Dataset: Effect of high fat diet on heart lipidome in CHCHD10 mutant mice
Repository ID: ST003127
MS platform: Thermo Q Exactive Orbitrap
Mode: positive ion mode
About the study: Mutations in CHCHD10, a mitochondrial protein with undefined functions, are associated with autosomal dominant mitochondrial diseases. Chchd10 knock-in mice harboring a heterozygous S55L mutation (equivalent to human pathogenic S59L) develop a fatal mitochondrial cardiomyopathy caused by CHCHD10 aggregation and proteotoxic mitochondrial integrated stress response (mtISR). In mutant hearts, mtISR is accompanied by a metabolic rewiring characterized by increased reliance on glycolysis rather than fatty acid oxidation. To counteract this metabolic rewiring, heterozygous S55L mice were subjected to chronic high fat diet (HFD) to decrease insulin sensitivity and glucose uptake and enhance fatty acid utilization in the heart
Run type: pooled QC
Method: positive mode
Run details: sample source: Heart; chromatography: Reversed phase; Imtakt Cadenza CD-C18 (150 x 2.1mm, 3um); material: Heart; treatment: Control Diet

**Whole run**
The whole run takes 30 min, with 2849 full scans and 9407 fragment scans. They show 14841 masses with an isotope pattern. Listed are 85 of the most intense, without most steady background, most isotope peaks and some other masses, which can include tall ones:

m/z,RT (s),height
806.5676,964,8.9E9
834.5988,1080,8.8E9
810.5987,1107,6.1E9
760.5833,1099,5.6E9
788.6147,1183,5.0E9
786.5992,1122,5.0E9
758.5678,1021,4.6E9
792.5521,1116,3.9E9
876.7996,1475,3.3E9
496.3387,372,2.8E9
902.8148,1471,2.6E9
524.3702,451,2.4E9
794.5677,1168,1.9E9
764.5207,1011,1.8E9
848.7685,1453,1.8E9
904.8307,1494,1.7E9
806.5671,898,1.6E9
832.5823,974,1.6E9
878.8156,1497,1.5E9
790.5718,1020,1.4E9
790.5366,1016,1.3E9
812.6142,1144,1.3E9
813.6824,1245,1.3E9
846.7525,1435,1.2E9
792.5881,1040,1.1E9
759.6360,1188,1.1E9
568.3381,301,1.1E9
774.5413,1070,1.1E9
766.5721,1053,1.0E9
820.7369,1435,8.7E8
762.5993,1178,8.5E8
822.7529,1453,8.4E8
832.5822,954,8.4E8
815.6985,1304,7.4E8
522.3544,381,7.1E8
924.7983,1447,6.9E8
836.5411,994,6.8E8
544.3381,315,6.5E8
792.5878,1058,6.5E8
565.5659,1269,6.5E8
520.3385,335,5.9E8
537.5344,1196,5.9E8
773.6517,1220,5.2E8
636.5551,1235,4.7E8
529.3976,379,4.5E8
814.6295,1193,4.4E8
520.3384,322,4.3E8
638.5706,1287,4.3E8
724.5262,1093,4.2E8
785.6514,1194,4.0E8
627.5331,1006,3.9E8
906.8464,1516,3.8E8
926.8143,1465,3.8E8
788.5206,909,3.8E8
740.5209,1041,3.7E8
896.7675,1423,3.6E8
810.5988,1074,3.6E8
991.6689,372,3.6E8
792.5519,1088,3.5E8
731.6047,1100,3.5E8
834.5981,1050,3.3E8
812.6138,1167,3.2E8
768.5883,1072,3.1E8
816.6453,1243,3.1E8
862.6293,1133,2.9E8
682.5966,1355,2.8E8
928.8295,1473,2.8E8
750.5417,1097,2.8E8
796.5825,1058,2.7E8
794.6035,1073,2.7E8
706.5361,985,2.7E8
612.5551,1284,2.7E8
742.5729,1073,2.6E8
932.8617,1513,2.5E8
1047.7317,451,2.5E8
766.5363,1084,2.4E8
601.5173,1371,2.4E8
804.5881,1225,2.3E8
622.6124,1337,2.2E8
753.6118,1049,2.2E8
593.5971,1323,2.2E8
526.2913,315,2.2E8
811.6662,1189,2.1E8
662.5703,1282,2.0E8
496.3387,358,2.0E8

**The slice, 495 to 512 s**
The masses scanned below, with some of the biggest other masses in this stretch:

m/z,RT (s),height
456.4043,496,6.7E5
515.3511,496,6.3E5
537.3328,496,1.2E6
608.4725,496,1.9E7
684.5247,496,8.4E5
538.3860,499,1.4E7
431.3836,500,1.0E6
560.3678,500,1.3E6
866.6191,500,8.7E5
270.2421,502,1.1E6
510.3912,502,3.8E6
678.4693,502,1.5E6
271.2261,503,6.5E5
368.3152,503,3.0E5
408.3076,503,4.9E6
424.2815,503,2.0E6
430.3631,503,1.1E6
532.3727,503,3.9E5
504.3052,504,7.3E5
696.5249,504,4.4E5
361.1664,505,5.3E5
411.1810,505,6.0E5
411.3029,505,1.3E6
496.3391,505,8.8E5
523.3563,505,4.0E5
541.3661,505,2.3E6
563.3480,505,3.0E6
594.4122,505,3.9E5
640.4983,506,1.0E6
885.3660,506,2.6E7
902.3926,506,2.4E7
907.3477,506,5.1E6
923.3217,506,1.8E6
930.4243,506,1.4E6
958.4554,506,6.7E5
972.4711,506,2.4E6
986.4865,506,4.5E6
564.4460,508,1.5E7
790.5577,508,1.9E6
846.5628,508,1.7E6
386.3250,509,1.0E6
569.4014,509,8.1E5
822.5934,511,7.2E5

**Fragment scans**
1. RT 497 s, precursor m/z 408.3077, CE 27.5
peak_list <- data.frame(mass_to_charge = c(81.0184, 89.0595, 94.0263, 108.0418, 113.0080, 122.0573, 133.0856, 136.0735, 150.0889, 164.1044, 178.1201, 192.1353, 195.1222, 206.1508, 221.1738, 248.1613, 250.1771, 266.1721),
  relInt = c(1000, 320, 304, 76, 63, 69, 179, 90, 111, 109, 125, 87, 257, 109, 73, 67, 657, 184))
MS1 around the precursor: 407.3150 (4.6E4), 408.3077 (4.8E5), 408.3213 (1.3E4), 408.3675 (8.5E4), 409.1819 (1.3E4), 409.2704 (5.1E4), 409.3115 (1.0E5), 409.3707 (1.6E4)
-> Small ions: 133.0856 C6H13O3+, 89.0595 C4H9O2+. Commonly read as 133.0856 (polyethylene glycol unit), 89.0595 (polyethylene glycol unit), though other structures fit.

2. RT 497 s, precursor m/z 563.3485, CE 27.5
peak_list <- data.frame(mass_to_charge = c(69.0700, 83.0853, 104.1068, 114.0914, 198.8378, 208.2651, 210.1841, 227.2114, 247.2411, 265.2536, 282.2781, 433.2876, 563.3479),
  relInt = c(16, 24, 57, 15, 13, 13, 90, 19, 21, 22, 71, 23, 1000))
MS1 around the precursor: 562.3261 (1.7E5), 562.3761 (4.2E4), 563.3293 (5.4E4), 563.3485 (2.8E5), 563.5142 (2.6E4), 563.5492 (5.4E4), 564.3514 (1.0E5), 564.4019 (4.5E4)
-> Tentative composition C29H52N2NaO5S+. This ion alone may not settle the call.
Annotated peaks:
563.3479 C29H52N2NaO5S+ precursor
433.2876 C25H41N2O2S+
282.2781 C18H36NO+
247.2411 C18H31+
227.2114 C13H27N2O+
210.1841 C13H24NO+
114.0914 C6H12NO+
104.1068 C5H14NO+
83.0853 C6H11+
69.0700 C5H9+

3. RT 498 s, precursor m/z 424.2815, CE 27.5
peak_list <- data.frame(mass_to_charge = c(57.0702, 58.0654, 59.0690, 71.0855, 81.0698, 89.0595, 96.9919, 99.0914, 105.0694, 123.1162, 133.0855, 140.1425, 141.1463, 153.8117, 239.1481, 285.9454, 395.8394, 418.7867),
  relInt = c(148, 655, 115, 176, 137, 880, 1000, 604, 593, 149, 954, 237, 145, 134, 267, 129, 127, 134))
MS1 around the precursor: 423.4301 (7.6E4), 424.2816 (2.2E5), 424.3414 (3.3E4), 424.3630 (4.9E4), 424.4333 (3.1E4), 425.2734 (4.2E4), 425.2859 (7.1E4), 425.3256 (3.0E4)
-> Formula candidates: C20H43NO6P+, score 0.62. The first would be C20H42NO6P as [M+H]+. Under C20H43NO6P+: fragments: 140.1425 C9H18N+, 133.0855 C6H13O3+, 123.1162 C9H15+, 105.0694 C8H9+, 96.9919 C4HO3+, 89.0595 C4H9O2+, 81.0698 C6H9+, 71.0855 C5H11+, 58.0654 C3H8N+, 57.0702 C4H9+.

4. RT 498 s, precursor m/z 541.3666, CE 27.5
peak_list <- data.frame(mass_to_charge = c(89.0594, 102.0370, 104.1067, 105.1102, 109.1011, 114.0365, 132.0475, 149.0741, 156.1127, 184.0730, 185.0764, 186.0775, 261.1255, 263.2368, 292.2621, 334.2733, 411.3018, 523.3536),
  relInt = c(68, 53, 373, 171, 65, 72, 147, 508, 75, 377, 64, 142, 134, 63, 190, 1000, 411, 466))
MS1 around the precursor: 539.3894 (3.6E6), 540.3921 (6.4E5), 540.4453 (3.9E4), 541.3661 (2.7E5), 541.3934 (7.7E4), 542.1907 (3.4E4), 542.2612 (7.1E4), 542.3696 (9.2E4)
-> Small ions: 156.1127 C7H14N3O+, 109.1011 C8H13+, 104.1067 C5H14NO+, 89.0594 C4H9O2+. Commonly read as 104.1067 (choline), though other structures fit. Formula candidates: C29H53N2O5S+, score 0.30.

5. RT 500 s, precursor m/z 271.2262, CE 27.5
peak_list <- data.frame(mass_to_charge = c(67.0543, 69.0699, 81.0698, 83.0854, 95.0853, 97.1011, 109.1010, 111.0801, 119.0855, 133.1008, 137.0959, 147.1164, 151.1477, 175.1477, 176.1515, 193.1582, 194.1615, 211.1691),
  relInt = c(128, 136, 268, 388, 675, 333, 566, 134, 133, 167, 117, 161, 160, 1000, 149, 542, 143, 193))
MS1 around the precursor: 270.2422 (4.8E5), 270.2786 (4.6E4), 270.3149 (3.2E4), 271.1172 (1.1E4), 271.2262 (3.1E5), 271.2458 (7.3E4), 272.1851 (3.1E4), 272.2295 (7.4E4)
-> Likely formula C16H30O3 ([M+H]+, ion C16H31O3+).
Annotated peaks:
211.1691 C13H23O2+
193.1582 C13H21O+
175.1477 C13H19+
151.1477 C11H19+
147.1164 C11H15+
137.0959 C9H13O+
133.1008 C10H13+
119.0855 C9H11+
111.0801 C7H11O+
109.1010 C8H13+
97.1011 C7H13+
95.0853 C7H11+
83.0854 C6H11+
81.0698 C6H9+
69.0699 C5H9+
67.0543 C5H7+

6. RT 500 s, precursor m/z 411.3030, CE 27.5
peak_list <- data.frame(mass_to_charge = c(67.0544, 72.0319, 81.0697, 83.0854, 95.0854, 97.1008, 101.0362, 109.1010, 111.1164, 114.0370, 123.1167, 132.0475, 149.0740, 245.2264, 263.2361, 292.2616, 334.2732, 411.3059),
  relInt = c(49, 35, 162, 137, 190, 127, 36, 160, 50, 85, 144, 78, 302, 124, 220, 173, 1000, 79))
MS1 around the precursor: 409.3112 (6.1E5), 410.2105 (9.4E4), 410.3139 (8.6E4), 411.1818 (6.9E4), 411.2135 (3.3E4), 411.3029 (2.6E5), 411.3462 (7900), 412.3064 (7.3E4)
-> Small ions: 123.1167 C9H15+, 111.1164 C8H15+, 109.1010 C8H13+, 97.1008 C7H13+, 95.0854 C7H11+, 83.0854 C6H11+, 81.0697 C6H9+. Formula candidates: C23H43N2O2S+, score 0.21.

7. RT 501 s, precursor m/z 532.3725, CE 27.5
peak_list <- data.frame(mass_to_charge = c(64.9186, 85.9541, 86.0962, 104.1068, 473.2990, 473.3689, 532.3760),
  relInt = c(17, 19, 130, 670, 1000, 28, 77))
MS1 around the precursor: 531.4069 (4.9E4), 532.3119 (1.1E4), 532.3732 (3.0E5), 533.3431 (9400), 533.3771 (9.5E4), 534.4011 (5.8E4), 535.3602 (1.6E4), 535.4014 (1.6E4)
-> Likely the lipid LPC O-18:0 (C26H56NO6P, [M+Na]+).
Annotated peaks:
532.3760 C26H56NNaO6P+ precursor
473.2990 C23H47NaO6P+
104.1068 C5H14NO+
86.0962 C5H12N+

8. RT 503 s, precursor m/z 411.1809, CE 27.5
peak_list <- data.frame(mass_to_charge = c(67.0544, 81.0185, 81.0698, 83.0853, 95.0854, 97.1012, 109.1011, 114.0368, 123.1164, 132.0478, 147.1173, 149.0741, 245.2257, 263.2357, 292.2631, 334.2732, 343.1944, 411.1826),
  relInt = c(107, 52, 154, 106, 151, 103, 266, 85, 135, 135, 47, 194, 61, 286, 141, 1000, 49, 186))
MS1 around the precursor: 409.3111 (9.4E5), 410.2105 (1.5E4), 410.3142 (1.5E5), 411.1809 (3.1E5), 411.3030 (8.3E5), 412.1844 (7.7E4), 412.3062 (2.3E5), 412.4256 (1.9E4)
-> Small ions: 123.1164 C9H15+, 109.1011 C8H13+, 97.1012 C7H13+, 95.0854 C7H11+, 83.0853 C6H11+, 81.0698 C6H9+, 67.0544 C5H7+. The spectrum may be mixed.

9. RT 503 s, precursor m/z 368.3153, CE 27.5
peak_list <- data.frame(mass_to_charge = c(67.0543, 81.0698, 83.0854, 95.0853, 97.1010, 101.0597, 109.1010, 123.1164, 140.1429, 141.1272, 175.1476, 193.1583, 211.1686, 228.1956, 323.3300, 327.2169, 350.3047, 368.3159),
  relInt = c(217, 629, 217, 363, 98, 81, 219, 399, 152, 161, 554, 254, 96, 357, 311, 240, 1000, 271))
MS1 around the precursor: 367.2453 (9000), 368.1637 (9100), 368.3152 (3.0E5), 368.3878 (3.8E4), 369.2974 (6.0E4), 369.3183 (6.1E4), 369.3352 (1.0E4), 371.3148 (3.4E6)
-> Ion formula C22H42NO3+; adduct and structure open.
Annotated peaks:
368.3159 C22H42NO3+ precursor
350.3047 C22H40NO2+
228.1956 C13H26NO2+
211.1686 C13H23O2+
193.1583 C13H21O+
175.1476 C13H19+
141.1272 C9H17O+
140.1429 C9H18N+
123.1164 C9H15+
109.1010 C8H13+
101.0597 C5H9O2+
97.1010 C7H13+
95.0853 C7H11+
83.0854 C6H11+
81.0698 C6H9+
67.0543 C5H7+

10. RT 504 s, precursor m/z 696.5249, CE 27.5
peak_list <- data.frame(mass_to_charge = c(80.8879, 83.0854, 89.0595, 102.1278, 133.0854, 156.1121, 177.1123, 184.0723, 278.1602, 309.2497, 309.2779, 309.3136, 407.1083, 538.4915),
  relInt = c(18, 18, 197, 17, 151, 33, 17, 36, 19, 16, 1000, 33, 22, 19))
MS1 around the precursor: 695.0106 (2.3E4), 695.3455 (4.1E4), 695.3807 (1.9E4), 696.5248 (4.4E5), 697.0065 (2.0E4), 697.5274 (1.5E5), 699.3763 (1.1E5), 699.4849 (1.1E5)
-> Tentatively CCCCCCCCC=CCCCCCCCC(=O)OCCOCCOCCOCCOCCOCCOCCOCCOCCO or a related isomer (C36H70O11, [M+NH4]+). Class: Fatty Acyls.
Annotated peaks:
309.2779 C20H37O2+
133.0854 C6H13O3+
89.0595 C4H9O2+

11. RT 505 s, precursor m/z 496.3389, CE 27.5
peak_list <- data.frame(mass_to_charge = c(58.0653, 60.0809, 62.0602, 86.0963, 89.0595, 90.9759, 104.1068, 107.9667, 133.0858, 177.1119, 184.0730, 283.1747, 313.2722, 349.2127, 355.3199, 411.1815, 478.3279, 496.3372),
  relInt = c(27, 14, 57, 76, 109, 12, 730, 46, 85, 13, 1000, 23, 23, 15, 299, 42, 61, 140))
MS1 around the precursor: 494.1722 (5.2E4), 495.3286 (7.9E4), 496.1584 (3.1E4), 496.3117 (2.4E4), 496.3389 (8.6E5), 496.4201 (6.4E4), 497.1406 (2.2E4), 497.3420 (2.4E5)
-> Ion formula C24H51NO7P+; adduct and structure open. Class: Glycerophospholipids.
Annotated peaks:
496.3372 C24H51NO7P+ precursor
478.3279 C24H49NO6P+
355.3199 C22H43O3+
104.1068 C5H14NO+
86.0963 C5H12N+
62.0602 C2H8NO+

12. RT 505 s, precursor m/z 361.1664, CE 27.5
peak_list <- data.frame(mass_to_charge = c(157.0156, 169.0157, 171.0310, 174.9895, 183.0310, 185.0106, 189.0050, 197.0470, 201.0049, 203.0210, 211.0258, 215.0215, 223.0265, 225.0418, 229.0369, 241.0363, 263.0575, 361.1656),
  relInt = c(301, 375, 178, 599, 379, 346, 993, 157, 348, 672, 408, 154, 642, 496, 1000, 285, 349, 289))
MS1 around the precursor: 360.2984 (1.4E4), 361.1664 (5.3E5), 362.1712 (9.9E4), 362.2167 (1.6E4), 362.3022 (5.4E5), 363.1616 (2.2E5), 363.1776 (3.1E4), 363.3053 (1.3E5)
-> Reads as metal adduct ion.

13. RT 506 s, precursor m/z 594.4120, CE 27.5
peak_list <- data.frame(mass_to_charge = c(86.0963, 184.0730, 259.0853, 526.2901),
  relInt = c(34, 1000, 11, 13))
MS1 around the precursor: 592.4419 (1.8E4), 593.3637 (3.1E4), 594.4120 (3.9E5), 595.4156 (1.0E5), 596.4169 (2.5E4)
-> Likely the lipid PC 22:0 (C30H60NO8P, [M+H]+).

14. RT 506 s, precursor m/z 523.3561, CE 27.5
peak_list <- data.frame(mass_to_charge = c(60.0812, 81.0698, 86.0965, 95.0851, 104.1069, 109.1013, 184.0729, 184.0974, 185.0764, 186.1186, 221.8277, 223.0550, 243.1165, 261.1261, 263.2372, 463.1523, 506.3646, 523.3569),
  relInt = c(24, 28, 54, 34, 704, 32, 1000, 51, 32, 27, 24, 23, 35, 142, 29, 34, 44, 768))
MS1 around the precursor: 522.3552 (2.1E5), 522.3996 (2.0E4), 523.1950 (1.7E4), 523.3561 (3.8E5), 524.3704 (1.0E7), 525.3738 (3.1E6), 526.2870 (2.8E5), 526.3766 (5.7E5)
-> Small ions: 104.1069 C5H14NO+, 86.0965 C5H12N+. Commonly read as 104.1069 (choline), though other structures fit.

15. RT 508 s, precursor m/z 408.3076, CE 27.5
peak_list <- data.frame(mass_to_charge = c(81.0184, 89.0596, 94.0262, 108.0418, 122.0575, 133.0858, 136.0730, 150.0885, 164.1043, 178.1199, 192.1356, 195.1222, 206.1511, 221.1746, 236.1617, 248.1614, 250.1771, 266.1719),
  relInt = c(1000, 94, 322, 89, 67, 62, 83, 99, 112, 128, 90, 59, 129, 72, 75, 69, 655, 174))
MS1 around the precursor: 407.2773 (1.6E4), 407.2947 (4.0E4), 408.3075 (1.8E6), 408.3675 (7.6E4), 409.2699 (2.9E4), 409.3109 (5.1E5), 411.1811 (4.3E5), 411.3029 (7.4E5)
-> Ion formula C22H43NNaO4+; adduct and structure open. This ion alone may not settle the call.
Annotated peaks:
266.1719 C13H25NNaO3+
250.1771 C13H25NNaO2+
248.1614 C13H23NNaO2+
236.1617 C12H23NNaO2+
221.1746 C11H25O4+
206.1511 C11H21NNaO+
192.1356 C10H19NNaO+
178.1199 C9H17NNaO+
164.1043 C8H15NNaO+
150.0885 C7H13NNaO+
136.0730 C6H11NNaO+
122.0575 C5H9NNaO+
108.0418 C4H7NNaO+
94.0262 C3H5NNaO+

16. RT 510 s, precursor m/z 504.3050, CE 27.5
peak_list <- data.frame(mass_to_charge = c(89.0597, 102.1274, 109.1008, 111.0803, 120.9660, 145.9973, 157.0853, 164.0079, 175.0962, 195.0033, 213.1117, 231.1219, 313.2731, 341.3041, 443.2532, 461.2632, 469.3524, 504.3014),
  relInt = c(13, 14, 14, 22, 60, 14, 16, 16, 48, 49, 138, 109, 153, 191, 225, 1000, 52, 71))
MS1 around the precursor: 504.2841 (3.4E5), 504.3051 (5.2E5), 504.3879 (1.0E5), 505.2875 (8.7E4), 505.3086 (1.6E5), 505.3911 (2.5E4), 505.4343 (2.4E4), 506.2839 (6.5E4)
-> Level 3: C23H48NO7P | [M+Na]+ | LPE 18:0 or isomer. Belongs to lysophosphatidylethanolamine.
Annotated peaks:
504.3014 C23H48NNaO7P+ precursor
461.2632 C21H43NaO7P+
443.2532 C21H41NaO6P+
341.3041 C21H41O3+
195.0033 C3H9NaO6P+
164.0079 C2H8NNaO4P+
145.9973 C2H6NNaO3P+

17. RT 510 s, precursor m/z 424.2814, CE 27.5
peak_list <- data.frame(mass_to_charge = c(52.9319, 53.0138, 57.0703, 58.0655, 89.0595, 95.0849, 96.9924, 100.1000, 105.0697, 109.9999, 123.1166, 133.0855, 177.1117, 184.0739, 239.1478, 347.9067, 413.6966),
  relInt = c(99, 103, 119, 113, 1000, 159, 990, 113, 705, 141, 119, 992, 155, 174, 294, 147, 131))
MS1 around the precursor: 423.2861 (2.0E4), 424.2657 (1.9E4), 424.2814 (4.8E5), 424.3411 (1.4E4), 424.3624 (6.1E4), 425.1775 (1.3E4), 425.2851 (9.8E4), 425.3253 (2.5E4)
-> Ion formula C22H43KNO4+; adduct and structure open. This ion alone may not settle the call.
Annotated peaks:
123.1166 C9H15+
109.9999 C3H5KNO+
105.0697 C8H9+
96.9924 C4HO3+
95.0849 C7H11+
58.0655 C3H8N+
57.0703 C4H9+

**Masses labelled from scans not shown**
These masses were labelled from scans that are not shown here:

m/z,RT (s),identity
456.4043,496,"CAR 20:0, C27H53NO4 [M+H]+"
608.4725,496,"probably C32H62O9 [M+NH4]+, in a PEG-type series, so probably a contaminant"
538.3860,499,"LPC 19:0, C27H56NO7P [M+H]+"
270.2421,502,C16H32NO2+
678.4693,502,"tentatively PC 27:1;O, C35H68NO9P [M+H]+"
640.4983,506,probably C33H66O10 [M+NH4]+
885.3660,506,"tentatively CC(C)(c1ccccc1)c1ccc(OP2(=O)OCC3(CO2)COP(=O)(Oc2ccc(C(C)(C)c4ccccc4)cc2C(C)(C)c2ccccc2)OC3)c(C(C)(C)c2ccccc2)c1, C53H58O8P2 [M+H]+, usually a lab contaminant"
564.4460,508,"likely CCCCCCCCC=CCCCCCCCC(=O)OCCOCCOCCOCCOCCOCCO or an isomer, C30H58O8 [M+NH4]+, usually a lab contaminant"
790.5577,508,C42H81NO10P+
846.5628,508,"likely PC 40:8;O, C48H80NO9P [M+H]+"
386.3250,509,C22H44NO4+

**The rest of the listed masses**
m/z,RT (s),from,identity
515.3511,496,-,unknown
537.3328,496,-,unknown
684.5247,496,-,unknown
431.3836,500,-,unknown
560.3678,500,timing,probably [M+Na]+ of the molecule that gives 538.3860 (LPC 19:0)
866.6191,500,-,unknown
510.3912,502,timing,probably [M+H]+ of the molecule that gives 532.3727 (likely LPC O-18:0)
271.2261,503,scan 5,probably C16H30O3 [M+H]+
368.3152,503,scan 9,C22H42NO3+
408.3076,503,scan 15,probably C22H43NNaO4+
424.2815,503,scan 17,probably C22H43KNO4+
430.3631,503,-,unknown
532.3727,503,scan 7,"likely LPC O-18:0, C26H56NO6P [M+Na]+"
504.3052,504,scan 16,"tentatively LPE 18:0 or an isomer, C23H48NO7P [M+Na]+"
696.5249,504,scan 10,"tentatively CCCCCCCCC=CCCCCCCCC(=O)OCCOCCOCCOCCOCCOCCOCCOCCOCCO or an isomer, C36H70O11 [M+NH4]+, usually a lab contaminant"
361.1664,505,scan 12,probably a metal adduct ion
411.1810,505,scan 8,unknown
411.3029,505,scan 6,unknown
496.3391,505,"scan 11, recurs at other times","C24H51NO7P+ (perhaps background, or a peak's tail)"
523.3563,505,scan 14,unknown
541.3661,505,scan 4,unknown
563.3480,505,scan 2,tentatively C29H52N2NaO5S+
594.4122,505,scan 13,"likely PC 22:0, C30H60NO8P [M+H]+"
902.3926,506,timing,"probably [M+NH4]+ of the molecule that gives 885.3660 (C53H58O8P2), usually a lab contaminant"
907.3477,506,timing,"probably [M+Na]+ of the molecule that gives 885.3660 (C53H58O8P2), usually a lab contaminant"
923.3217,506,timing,"probably [M+K]+ of the molecule that gives 885.3660 (C53H58O8P2), usually a lab contaminant"
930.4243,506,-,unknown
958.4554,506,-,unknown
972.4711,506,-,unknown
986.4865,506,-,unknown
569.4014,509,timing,"probably [M+Na]+ of the molecule that gives 564.4460 (likely CCCCCCCCC=CCCCCCCCC(=O)OCCOCCOCCOCCOCCOCCO or an isomer), usually a lab contaminant"
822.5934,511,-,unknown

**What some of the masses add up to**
- At 499 s, 2 masses probably come from one molecule, LPC 19:0 (C27H56NO7P): 538.3860 [M+H]+ and 560.3678 [M+Na]+.
- At 503 s, 2 masses probably come from one molecule, likely LPC O-18:0 (C26H56NO6P): 532.3727 [M+Na]+ and 510.3912 [M+H]+.
- At 506 s, 4 masses probably come from one molecule, tentatively CC(C)(c1ccccc1)c1ccc(OP2(=O)OCC3(CO2)COP(=O)(Oc2ccc(C(C)(C)c4ccccc4)cc2C(C)(C)c2ccccc2)OC3)c(C(C)(C)c2ccccc2)c1 (C53H58O8P2), usually a lab contaminant: 885.3660 [M+H]+, 907.3477 [M+Na]+, 902.3926 [M+NH4]+ and 923.3217 [M+K]+.
- At 508 s, 2 masses probably come from one molecule, likely CCCCCCCCC=CCCCCCCCC(=O)OCCOCCOCCOCCOCCOCCO or an isomer (C30H58O8), usually a lab contaminant: 564.4460 [M+NH4]+ and 569.4014 [M+Na]+.